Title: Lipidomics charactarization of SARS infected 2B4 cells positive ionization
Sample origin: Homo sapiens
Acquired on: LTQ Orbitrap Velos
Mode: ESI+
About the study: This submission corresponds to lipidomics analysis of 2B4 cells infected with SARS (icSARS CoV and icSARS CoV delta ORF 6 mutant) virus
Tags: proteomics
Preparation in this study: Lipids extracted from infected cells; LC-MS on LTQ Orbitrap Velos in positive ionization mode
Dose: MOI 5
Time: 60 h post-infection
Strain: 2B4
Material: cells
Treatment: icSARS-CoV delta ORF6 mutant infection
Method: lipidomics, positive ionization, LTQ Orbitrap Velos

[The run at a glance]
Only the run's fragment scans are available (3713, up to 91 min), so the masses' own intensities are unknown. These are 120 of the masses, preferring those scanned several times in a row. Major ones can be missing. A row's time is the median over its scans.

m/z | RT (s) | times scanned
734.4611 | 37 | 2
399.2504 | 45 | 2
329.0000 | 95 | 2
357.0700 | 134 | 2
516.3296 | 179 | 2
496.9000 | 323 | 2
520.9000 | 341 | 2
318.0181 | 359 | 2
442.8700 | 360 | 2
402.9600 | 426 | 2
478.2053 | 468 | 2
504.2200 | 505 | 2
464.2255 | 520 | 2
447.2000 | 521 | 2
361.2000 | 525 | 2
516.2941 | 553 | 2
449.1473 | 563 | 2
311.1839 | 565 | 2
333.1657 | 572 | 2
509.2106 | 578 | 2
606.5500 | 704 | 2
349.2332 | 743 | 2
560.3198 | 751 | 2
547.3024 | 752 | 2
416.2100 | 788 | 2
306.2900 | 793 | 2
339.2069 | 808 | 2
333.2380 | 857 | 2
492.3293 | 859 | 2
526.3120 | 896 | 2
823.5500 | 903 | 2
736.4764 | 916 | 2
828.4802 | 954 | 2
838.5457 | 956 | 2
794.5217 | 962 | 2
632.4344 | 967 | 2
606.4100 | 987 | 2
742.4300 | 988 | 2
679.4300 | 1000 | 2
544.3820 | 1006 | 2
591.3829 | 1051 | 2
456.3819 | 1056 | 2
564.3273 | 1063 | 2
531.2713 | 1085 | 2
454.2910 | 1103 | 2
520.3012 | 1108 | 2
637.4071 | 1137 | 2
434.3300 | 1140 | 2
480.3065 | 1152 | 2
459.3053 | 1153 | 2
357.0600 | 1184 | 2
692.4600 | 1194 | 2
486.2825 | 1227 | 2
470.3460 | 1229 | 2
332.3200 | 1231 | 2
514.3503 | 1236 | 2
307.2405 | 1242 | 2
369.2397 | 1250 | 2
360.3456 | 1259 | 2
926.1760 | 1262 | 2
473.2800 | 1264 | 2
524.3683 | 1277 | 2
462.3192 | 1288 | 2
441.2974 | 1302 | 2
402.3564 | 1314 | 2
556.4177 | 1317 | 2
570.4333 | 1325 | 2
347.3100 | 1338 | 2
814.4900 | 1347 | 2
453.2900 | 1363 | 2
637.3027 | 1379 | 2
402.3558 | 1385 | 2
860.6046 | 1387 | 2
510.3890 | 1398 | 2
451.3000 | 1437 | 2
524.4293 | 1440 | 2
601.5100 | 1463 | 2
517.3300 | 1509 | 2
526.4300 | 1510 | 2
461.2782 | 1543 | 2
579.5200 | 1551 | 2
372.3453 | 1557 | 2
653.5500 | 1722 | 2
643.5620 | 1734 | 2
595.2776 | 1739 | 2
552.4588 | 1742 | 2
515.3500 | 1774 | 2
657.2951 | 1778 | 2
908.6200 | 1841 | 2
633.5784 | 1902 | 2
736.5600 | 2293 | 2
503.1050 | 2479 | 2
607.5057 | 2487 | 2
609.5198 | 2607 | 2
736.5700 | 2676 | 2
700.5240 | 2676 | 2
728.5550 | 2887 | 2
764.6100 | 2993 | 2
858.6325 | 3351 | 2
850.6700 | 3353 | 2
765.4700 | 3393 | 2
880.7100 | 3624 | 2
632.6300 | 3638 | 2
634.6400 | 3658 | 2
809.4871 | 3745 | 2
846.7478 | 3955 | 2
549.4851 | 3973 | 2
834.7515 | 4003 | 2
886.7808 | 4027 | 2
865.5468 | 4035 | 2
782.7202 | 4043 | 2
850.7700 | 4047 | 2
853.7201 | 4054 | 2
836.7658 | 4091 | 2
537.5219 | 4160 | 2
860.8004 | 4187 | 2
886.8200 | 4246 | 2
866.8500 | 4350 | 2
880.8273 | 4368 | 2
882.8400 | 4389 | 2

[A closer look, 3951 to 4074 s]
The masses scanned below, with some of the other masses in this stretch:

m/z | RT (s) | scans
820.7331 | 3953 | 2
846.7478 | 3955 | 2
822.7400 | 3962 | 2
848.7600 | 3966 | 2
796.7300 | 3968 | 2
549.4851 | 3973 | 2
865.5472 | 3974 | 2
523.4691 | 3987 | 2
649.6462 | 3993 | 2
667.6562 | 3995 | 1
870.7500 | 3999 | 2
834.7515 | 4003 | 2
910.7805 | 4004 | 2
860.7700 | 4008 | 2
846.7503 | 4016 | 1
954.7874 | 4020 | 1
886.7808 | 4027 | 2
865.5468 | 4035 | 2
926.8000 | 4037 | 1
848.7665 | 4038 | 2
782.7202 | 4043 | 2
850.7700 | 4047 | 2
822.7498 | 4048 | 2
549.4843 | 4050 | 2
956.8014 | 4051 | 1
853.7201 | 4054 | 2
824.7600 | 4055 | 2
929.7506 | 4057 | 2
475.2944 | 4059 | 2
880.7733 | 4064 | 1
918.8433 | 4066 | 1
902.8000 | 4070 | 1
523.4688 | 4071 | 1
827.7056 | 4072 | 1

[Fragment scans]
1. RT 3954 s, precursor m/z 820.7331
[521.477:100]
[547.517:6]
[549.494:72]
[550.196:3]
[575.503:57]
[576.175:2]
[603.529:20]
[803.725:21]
The ion is C51H98NO6+. Likely class: Glycerolipids.
Peak assignments:
575.503 C37H67O4+

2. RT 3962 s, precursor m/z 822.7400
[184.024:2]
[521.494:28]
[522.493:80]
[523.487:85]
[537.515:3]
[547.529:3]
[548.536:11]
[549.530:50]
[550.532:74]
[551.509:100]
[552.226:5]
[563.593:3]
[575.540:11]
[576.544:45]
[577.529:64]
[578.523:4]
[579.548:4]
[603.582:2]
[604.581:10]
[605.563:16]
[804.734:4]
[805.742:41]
Tentative composition C51H98NO6+. The selected precursor is its M+2 isotope peak.

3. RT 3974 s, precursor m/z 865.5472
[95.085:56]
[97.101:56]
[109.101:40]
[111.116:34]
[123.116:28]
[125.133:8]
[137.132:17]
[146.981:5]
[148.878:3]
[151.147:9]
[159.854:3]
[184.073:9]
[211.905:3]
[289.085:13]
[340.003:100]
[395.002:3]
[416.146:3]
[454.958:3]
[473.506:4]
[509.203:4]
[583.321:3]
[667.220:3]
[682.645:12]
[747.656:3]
Low-mass fragments fit 151.147 C11H19+, 137.132 C10H17+, 123.116 C9H15+, 111.116 C8H15+, 109.101 C8H13+, 97.101 C7H13+, 95.085 C7H11+.

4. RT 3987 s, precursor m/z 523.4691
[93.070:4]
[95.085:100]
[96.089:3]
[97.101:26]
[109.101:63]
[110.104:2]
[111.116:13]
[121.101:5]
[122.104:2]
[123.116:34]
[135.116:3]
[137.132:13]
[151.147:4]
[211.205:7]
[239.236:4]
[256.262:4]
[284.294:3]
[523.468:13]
Tentative composition C33H63O4+.
Peak assignments:
523.468 C33H63O4+ precursor
211.205 C14H27O+
137.132 C10H17+
123.116 C9H15+
121.101 C9H13+
111.116 C8H15+
109.101 C8H13+
97.101 C7H13+
95.085 C7H11+

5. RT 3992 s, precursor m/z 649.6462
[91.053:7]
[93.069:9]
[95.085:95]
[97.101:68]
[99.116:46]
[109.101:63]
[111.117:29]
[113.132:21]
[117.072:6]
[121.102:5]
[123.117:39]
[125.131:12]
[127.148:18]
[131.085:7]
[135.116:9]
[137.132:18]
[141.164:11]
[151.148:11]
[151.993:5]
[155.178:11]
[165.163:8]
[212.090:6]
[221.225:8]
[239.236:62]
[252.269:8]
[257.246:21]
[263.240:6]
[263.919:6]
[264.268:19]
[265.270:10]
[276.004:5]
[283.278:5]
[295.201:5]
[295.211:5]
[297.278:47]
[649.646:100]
Formula candidates: C43H85O3+, score 0.87. Top candidate: [M+H]+ of C43H84O3. Assuming C43H85O3+: fragment formulas: 297.278 C19H37O2+, 257.246 C16H33O2+, 239.236 C16H31O+, 221.225 C16H29+, 165.163 C12H21+, 155.178 C11H23+, 151.148 C11H19+, 141.164 C10H21+, 137.132 C10H17+, 135.116 C10H15+, 131.085 C10H11+, 127.148 C9H19+, 125.131 C9H17+, 123.117 C9H15+, 121.102 C9H13+, 113.132 C8H17+, 111.117 C8H15+, 109.101 C8H13+, 99.116 C7H15+, 97.101 C7H13+, 95.085 C7H11+, 93.069 C7H9+, 91.053 C7H7+.

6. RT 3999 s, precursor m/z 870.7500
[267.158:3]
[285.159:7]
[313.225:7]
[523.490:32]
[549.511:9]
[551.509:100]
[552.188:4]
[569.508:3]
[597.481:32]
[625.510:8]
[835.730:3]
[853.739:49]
Tentative composition C55H100NO6+. A better scan would help confirm this.

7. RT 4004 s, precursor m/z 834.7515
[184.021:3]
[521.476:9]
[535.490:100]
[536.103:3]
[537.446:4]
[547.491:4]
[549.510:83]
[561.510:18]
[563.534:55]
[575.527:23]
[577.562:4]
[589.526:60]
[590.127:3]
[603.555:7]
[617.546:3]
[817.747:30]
Tentative composition C52H100NO6+. A better scan would help confirm this.
Peak assignments:
817.747 C52H99NO5+•
561.510 C36H67NO3+•

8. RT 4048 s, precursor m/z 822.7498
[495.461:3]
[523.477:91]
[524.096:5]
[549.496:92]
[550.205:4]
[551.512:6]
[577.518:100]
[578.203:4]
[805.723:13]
C51H96O6, seen as [M+NH4]+: TG 48:1. Only the total of carbons and double bonds is known. Class: triacylglycerol.
Peak assignments:
805.723 C51H97O6+ loss of NH3
577.518 C37H69O4+

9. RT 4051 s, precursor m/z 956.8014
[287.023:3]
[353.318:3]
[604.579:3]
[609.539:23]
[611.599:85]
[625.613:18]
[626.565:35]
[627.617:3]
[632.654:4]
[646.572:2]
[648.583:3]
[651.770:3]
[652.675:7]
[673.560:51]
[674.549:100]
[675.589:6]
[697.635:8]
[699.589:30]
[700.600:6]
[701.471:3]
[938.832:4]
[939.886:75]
Tentative composition C63H106NO5+. A better scan would help confirm this.
Peak assignments:
700.600 C48H78NO2+
699.589 C45H79O5+
675.589 C43H79O5+
674.549 C45H72NO3+
673.560 C42H75NO5+•
652.675 C46H86N+
626.565 C45H72N+
611.599 C42H77NO+•
609.539 C45H69+

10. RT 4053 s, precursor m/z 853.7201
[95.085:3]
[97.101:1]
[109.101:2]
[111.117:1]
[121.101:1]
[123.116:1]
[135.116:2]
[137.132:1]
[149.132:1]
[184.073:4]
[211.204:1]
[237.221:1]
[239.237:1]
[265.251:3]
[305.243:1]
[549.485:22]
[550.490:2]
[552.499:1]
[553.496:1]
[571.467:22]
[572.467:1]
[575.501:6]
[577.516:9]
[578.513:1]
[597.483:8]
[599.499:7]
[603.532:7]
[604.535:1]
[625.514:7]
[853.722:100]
Likely formula C53H98O6 ([M+Na]+, ion C53H98NaO6+). Likely class: Glycerolipids.
Peak assignments:
853.722 C53H98NaO6+ precursor
625.514 C39H70NaO4+
597.483 C37H66NaO4+
571.467 C35H64NaO4+
265.251 C18H33O+
239.237 C16H31O+
211.204 C14H27O+
135.116 C10H15+
123.116 C9H15+
121.101 C9H13+
111.117 C8H15+
109.101 C8H13+
97.101 C7H13+
95.085 C7H11+

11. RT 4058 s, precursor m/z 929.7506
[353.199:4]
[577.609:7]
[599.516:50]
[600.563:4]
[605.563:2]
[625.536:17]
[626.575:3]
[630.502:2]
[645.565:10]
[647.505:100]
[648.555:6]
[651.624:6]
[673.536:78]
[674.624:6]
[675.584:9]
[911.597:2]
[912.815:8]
The ion is C59H102NaO6+. Likely class: Glycerolipids. A better scan would help confirm this.
Peak assignments:
675.584 C41H80NaO5+
651.624 C42H83O4+
599.516 C43H67O+

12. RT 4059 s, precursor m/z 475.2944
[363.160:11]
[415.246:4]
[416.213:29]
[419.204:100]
The ion is C28H44O4P+. A better scan would help confirm this. Some main peaks are unassigned, so the spectrum may be mixed.

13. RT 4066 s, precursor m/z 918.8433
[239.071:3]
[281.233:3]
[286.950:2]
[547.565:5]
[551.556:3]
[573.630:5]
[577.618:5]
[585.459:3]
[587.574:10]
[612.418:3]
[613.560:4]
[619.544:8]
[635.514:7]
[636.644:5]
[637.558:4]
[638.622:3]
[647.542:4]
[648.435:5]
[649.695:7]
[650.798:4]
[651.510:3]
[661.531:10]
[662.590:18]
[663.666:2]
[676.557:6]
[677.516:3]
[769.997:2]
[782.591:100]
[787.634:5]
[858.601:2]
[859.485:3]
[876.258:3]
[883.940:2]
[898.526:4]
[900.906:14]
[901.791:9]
Tentative composition C58H112NO6+.

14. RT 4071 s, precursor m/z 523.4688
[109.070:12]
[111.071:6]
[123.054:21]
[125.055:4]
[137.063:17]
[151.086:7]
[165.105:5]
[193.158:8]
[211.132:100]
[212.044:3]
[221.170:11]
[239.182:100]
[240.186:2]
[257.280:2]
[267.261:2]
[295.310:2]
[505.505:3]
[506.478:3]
The ion is C33H63O4+. A better scan would help confirm this.

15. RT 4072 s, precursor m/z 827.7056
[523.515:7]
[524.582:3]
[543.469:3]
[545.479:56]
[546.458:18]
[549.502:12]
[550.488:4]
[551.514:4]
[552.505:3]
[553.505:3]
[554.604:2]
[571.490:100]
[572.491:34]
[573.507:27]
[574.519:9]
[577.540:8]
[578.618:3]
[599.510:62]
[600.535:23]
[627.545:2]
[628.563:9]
The ion is C51H96NaO6+. A better scan would help confirm this.

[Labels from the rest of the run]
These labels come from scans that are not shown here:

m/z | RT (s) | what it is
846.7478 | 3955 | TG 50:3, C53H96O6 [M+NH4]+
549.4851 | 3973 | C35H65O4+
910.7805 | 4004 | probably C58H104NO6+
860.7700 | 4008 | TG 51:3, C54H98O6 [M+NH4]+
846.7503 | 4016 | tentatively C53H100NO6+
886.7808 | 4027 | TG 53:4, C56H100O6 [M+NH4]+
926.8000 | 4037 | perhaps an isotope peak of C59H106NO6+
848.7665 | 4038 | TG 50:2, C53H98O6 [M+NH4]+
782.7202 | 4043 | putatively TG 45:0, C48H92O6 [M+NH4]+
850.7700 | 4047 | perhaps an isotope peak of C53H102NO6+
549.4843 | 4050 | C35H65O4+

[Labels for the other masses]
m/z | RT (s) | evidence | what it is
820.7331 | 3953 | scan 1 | C51H98NO6+
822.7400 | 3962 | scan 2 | perhaps an isotope peak of C51H98NO6+
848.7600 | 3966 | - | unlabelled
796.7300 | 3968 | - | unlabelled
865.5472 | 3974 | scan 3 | unlabelled
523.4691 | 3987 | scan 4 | tentatively C33H63O4+
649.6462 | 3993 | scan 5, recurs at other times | unlabelled (perhaps background, or a peak's tail)
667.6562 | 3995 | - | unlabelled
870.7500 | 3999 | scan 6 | tentatively C55H100NO6+
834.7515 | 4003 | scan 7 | tentatively C52H100NO6+
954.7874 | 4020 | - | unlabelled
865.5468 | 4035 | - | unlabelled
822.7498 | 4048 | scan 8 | putatively TG 48:1, C51H96O6 [M+NH4]+
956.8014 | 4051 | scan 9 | tentatively C63H106NO5+
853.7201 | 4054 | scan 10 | probably C53H98O6 [M+Na]+
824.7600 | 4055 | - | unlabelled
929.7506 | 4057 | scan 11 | probably C59H102NaO6+
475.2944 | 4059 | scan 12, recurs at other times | probably C28H44O4P+ (the spectrum may be mixed) (perhaps background, or a peak's tail)
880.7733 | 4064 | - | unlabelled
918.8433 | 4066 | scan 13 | tentatively C58H112NO6+
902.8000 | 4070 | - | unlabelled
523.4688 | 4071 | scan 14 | probably C33H63O4+
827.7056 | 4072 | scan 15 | probably C51H96NaO6+